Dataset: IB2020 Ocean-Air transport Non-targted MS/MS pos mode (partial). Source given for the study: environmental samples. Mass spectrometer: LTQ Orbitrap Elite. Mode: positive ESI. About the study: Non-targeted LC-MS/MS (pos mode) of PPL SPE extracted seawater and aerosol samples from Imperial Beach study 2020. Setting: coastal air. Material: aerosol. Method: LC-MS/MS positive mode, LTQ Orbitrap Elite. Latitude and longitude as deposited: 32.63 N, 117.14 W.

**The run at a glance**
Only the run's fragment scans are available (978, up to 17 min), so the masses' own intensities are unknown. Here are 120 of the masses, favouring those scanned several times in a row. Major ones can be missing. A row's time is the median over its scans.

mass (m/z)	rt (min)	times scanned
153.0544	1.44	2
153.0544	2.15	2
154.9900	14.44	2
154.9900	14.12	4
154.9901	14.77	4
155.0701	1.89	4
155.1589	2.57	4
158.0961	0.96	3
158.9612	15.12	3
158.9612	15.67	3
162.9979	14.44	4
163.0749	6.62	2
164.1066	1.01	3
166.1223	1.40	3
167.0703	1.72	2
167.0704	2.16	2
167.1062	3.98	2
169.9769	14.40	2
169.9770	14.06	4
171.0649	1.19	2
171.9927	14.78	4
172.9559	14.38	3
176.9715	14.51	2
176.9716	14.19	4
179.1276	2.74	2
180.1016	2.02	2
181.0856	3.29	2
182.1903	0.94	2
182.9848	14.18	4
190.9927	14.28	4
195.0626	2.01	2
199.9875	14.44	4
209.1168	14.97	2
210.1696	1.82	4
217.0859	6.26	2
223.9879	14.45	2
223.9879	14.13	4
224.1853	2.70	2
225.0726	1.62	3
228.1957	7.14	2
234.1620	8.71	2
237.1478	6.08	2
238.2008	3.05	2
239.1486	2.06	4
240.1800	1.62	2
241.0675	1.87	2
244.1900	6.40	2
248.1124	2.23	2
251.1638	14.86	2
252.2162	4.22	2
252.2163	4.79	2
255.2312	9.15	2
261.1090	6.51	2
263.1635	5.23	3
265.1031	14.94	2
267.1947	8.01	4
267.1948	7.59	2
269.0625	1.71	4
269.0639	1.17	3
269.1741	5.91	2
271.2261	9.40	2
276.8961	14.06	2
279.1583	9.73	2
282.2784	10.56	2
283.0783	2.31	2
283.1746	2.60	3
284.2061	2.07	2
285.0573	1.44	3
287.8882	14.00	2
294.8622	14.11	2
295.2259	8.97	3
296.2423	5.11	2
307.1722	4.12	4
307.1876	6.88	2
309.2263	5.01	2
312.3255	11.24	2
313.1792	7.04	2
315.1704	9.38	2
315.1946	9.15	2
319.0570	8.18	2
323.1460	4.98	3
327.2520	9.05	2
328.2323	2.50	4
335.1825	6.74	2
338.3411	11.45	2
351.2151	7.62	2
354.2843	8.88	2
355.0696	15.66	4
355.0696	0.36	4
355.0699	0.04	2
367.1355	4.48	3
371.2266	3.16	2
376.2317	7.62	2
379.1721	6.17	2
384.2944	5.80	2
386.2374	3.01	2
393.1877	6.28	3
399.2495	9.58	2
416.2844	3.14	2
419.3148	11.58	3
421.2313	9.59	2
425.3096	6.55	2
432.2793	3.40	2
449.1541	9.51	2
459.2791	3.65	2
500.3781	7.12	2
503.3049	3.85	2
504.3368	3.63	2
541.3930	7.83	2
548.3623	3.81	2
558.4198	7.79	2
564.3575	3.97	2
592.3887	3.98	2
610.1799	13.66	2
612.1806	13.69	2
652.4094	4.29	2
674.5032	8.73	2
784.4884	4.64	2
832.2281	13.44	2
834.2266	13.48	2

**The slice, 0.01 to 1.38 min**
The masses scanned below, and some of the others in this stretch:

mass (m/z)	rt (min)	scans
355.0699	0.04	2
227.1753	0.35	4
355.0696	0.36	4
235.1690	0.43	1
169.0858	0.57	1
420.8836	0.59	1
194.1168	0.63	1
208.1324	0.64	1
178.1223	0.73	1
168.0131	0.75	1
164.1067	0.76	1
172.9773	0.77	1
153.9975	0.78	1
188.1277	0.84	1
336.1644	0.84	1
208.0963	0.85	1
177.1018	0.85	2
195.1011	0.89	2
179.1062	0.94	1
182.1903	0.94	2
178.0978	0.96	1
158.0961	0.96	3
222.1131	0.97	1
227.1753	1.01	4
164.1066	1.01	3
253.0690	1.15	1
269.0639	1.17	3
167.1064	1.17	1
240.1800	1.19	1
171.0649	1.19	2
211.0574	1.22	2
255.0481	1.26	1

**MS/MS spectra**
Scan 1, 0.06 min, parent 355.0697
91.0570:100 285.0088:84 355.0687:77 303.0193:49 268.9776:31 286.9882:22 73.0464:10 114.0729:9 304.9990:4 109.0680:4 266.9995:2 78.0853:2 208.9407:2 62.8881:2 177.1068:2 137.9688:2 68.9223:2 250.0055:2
Likely siloxane background ion. Estimated probability 0.95.

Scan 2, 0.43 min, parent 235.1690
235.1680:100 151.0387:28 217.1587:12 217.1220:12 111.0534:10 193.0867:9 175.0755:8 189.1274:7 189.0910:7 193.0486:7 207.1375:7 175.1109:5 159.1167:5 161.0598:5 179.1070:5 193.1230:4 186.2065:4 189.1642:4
Precursor loses H2O to 217.1587, C2H4 to 207.1375, C2H6O to 189.1274, C4H8 to 179.1070. Low-mass fragments fit 159.1167 C12H15+. No formula scored well. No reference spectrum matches.

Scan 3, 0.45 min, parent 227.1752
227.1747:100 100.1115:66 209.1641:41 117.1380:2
C12H23N2O2+; most likely C12H22N2O2 as [M+H]+. No structure assigned. Estimated probability 0.84.
Possible structures for C12H22N2O2 [M+H]+ (probability): 1,8-diazacyclotetradecane-2,7-dione, O=C1CCCCC(=O)NCCCCCCN1, p=0.38 | something else, p=0.62
Peaks: 227.1747 precursor | 209.1641 C12H21N2O+ (loss of H2O) | 100.1115 C6H14N+

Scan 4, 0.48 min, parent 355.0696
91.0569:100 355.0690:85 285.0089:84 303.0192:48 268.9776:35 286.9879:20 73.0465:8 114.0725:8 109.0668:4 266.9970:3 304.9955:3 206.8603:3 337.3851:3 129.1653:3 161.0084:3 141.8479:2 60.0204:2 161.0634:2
Likely siloxane background ion. A better scan would help confirm this. Estimated probability 0.93.

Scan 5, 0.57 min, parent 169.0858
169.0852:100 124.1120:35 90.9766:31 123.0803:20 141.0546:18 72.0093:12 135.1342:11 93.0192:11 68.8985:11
Composition C9H13O3+; not identified further. A better scan would help confirm this.

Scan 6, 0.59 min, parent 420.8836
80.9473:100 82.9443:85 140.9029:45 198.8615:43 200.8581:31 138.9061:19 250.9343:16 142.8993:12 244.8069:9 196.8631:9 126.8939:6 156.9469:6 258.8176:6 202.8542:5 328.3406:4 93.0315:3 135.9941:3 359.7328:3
Likely inorganic or metal-containing ion. Estimated probability 0.80.

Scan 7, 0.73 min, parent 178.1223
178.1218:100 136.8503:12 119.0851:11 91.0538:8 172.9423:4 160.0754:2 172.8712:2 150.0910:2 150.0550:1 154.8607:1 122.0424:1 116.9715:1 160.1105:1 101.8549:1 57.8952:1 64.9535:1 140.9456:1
C11H16NO+; most likely C11H15NO as [M+H]+. No structure assigned.

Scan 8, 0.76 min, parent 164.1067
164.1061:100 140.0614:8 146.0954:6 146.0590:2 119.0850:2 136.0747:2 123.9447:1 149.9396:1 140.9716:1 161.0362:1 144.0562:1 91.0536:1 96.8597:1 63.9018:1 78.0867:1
Composition C10H14NO+; not identified further. A better scan would help confirm this.

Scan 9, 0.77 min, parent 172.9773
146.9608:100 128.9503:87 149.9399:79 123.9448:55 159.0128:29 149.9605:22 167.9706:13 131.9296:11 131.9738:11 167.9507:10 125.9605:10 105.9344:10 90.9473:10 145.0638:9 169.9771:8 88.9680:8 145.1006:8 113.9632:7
Likely inorganic or metal-containing ion. Estimated probability 0.80.

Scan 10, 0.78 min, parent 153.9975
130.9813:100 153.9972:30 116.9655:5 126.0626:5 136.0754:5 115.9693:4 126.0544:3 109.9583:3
Likely inorganic or metal-containing ion. Estimated probability 0.80.

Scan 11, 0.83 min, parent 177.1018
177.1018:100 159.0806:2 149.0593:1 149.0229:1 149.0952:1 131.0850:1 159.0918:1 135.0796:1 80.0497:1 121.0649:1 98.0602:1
Tentative composition C10H13N2O+.

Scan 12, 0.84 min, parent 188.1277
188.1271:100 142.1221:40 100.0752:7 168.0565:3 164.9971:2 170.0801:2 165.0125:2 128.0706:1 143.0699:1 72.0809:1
Composition C9H18NO3+; not identified further. A better scan would help confirm this. Estimated probability 0.95.
Peaks: 188.1271 precursor | 142.1221 C8H16NO+ (loss of CH2O2) | 100.0752 C5H10NO+ (loss of C4H8O2)

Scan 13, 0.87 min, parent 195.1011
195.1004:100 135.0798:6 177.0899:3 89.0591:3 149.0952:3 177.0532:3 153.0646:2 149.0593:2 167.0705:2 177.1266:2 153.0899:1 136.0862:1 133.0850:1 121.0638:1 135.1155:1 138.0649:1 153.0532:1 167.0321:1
C11H15O3+; most likely C11H14O3 as [M+H]+. No structure assigned. Estimated probability 0.80.
Peaks: 195.1004 precursor | 177.0899 C11H13O2+ (loss of H2O) | 167.0705 C9H11O3+ (loss of C2H4) | 153.0899 C9H13O2+ (loss of C2H2O) | 153.0532 C8H9O3+ (loss of C3H6) | 149.0952 C10H13O+ (loss of CH2O2) | 149.0593 C9H9O2+ (loss of C2H6O) | 135.0798 C9H11O+ (loss of C2H4O2) | 121.0638 C8H9O+ (loss of C3H6O2)

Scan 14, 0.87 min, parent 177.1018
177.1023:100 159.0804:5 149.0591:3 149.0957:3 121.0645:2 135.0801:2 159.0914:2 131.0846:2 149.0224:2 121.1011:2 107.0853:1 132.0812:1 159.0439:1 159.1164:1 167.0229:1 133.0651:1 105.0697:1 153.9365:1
Tentative composition C10H13N2O+.

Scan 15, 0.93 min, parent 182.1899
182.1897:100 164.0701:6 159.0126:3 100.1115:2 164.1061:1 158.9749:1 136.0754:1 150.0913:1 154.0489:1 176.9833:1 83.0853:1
Tentative composition C12H24N+.

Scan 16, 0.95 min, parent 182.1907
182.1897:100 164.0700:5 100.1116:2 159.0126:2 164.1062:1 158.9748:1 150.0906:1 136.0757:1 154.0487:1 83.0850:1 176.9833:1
Tentative composition C12H24N+.

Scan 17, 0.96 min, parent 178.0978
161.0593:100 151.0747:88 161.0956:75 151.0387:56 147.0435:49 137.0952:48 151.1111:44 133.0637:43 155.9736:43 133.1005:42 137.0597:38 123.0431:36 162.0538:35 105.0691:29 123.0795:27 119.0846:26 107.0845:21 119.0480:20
Low-mass fragments fit 151.0747 C9H11O2+, 137.0952 C9H13O+, 137.0597 C8H9O2+, 133.1005 C10H13+, 123.0795 C8H11O+, 123.0431 C7H7O2+, 119.0846 C9H11+, 105.0691 C8H9+. No formula scored well. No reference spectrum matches.

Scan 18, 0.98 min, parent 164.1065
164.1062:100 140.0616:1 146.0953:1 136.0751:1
Composition C10H14NO+; not identified further. Estimated probability 0.99.
Peaks: 164.1062 precursor | 146.0953 C10H12N+ (loss of H2O) | 136.0751 C8H10NO+ (loss of C2H4)

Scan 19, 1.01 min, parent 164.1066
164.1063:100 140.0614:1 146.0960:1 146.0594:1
Composition C10H14NO+; not identified further. A better scan would help confirm this.

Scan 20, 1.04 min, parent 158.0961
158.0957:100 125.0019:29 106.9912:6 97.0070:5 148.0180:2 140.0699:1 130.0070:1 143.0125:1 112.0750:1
Tentative composition C11H12N+. This ion alone may not settle the call.

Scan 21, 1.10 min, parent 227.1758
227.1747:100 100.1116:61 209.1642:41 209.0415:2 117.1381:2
C12H23N2O2+; most likely C12H22N2O2 as [M+H]+. No structure assigned. Estimated probability 0.84.
Possible structures for C12H22N2O2 [M+H]+ (probability): 1,8-diazacyclotetradecane-2,7-dione, O=C1CCCCC(=O)NCCCCCCN1, p=0.38 | something else, p=0.62
Peaks: 227.1747 precursor | 209.1642 C12H21N2O+ (loss of H2O) | 100.1116 C6H14N+

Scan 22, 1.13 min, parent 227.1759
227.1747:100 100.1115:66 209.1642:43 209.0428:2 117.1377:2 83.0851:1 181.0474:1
C12H23N2O2+; most likely C12H22N2O2 as [M+H]+. No structure assigned. Estimated probability 0.84.
Possible structures for C12H22N2O2 [M+H]+ (probability): 1,8-diazacyclotetradecane-2,7-dione, O=C1CCCCC(=O)NCCCCCCN1, p=0.38 | something else, p=0.62
Peaks: 227.1747 precursor | 209.1642 C12H21N2O+ (loss of H2O) | 100.1115 C6H14N+

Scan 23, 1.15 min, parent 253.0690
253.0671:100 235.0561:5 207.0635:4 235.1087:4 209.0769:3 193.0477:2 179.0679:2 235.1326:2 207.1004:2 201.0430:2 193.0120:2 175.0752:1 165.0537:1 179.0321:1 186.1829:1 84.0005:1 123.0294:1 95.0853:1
Precursor loses CH2O2 to 207.0635, C2H4O2 to 193.0477, C2H2O3 to 179.0679. Low-mass fragments fit 95.0853 C7H11+. No formula scored well. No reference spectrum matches.

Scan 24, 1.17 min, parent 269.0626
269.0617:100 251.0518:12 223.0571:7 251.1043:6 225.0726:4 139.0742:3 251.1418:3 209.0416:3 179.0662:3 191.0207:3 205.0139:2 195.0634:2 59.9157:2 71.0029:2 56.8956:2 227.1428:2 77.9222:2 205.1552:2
Composition C10H14NaO7+; not identified further. A better scan would help confirm this.

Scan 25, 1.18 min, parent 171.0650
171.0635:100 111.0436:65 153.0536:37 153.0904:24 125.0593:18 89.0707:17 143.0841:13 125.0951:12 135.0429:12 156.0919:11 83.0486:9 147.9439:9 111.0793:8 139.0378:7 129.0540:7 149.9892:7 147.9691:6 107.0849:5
C8H11O4+; most likely C8H10O4 as [M+H]+. No structure assigned. Estimated probability 0.84.
Peaks: 171.0635 precursor | 153.0536 C8H9O3+ (loss of H2O) | 139.0378 C7H7O3+ (loss of CH4O) | 135.0429 C8H7O2+ (loss of 2 H2O) | 129.0540 C6H9O3+ (loss of C2H2O) | 125.0593 C7H9O2+ (loss of CH2O2) | 111.0436 C6H7O2+ (loss of C2H4O2) | 83.0486 C5H7O+ (loss of C3H4O3)

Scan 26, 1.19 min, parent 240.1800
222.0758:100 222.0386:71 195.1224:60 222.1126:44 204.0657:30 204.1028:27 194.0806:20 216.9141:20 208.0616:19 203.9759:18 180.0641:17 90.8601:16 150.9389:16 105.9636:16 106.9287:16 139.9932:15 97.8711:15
Composition C10H26NO5+; not identified further. A better scan would help confirm this.

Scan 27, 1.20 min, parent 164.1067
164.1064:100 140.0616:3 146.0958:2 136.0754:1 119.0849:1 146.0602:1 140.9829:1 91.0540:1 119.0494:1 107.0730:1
C10H14NO+; most likely C10H13NO as [M+H]+. No structure assigned. Estimated probability 0.87.
Peaks: 164.1064 precursor | 146.0958 C10H12N+ (loss of H2O) | 136.0754 C8H10NO+ (loss of C2H4) | 119.0849 C9H11+ (loss of CH3NO) | 119.0494 C8H7O+ (loss of C2H7N) | 107.0730 C7H9N+• | 91.0540 C7H7+ (loss of C3H7NO)

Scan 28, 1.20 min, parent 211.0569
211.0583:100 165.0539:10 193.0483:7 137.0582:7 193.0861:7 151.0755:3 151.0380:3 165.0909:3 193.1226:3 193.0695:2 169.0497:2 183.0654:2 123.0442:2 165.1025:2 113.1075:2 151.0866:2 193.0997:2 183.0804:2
No formula scored well. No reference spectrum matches.

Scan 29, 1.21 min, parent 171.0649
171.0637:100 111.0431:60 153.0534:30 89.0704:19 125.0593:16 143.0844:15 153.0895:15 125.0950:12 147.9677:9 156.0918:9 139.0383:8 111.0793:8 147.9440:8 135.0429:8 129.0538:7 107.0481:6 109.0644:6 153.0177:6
C8H11O4+; most likely C8H10O4 as [M+H]+. No structure assigned. Estimated probability 0.84.
Peaks: 171.0637 precursor | 153.0534 C8H9O3+ (loss of H2O) | 139.0383 C7H7O3+ (loss of CH4O) | 135.0429 C8H7O2+ (loss of 2 H2O) | 129.0538 C6H9O3+ (loss of C2H2O) | 125.0593 C7H9O2+ (loss of CH2O2) | 111.0431 C6H7O2+ (loss of C2H4O2) | 109.0644 C7H9O+ (loss of CH2O3) | 107.0481 C7H7O+ (loss of CH2O2 + H2O)

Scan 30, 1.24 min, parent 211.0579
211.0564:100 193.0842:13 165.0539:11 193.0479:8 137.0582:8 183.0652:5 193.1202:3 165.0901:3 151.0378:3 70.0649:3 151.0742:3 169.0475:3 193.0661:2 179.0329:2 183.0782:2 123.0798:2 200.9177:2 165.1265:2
Precursor loses H2O to 193.0479, C2H2O to 169.0475, C2H4O2 to 151.0378, C2H2O3 to 137.0582. Low-mass fragments fit 123.0798 C8H11O+. No formula scored well. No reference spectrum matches.

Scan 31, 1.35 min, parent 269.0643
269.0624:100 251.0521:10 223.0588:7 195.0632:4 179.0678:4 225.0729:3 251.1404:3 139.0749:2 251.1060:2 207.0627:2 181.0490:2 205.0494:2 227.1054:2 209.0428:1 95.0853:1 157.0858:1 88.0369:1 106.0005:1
Precursor loses CH2O2 to 223.0588, C2H4O2 to 209.0428, C2H2O3 to 195.0632. Low-mass fragments fit 157.0858 C8H13O3+, 139.0749 C8H11O2+, 95.0853 C7H11+. No formula scored well. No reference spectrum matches.

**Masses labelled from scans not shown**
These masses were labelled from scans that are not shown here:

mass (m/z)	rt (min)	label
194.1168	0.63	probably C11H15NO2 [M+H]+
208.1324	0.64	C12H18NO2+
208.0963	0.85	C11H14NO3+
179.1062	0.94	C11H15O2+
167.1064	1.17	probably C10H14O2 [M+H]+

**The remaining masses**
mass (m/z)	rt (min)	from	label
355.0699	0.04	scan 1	probably a siloxane background ion
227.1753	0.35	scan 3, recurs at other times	probably C12H22N2O2 [M+H]+ (perhaps background, or a peak's tail)
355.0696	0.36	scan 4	probably a siloxane background ion
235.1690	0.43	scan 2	unknown
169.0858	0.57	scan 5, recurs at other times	probably C9H13O3+ (perhaps background, or a peak's tail)
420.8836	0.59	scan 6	probably an inorganic or metal-containing ion
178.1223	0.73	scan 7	probably C11H15NO [M+H]+
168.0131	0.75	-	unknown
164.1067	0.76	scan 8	probably C10H14NO+
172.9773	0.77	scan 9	probably an inorganic or metal-containing ion
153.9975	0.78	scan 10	probably an inorganic or metal-containing ion
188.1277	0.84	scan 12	probably C9H18NO3+
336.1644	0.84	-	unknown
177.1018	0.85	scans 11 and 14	tentatively C10H13N2O+
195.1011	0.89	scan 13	probably C11H14O3 [M+H]+
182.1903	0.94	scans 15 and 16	tentatively C12H24N+
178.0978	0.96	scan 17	unknown
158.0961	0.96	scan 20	tentatively C11H12N+
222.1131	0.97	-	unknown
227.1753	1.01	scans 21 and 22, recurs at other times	probably C12H22N2O2 [M+H]+ (perhaps background, or a peak's tail)
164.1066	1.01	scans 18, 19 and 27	probably C10H13NO [M+H]+
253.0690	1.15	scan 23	unknown
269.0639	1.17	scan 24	probably C10H14NaO7+
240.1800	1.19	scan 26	probably C10H26NO5+
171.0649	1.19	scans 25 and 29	probably C8H10O4 [M+H]+
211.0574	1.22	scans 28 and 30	unknown
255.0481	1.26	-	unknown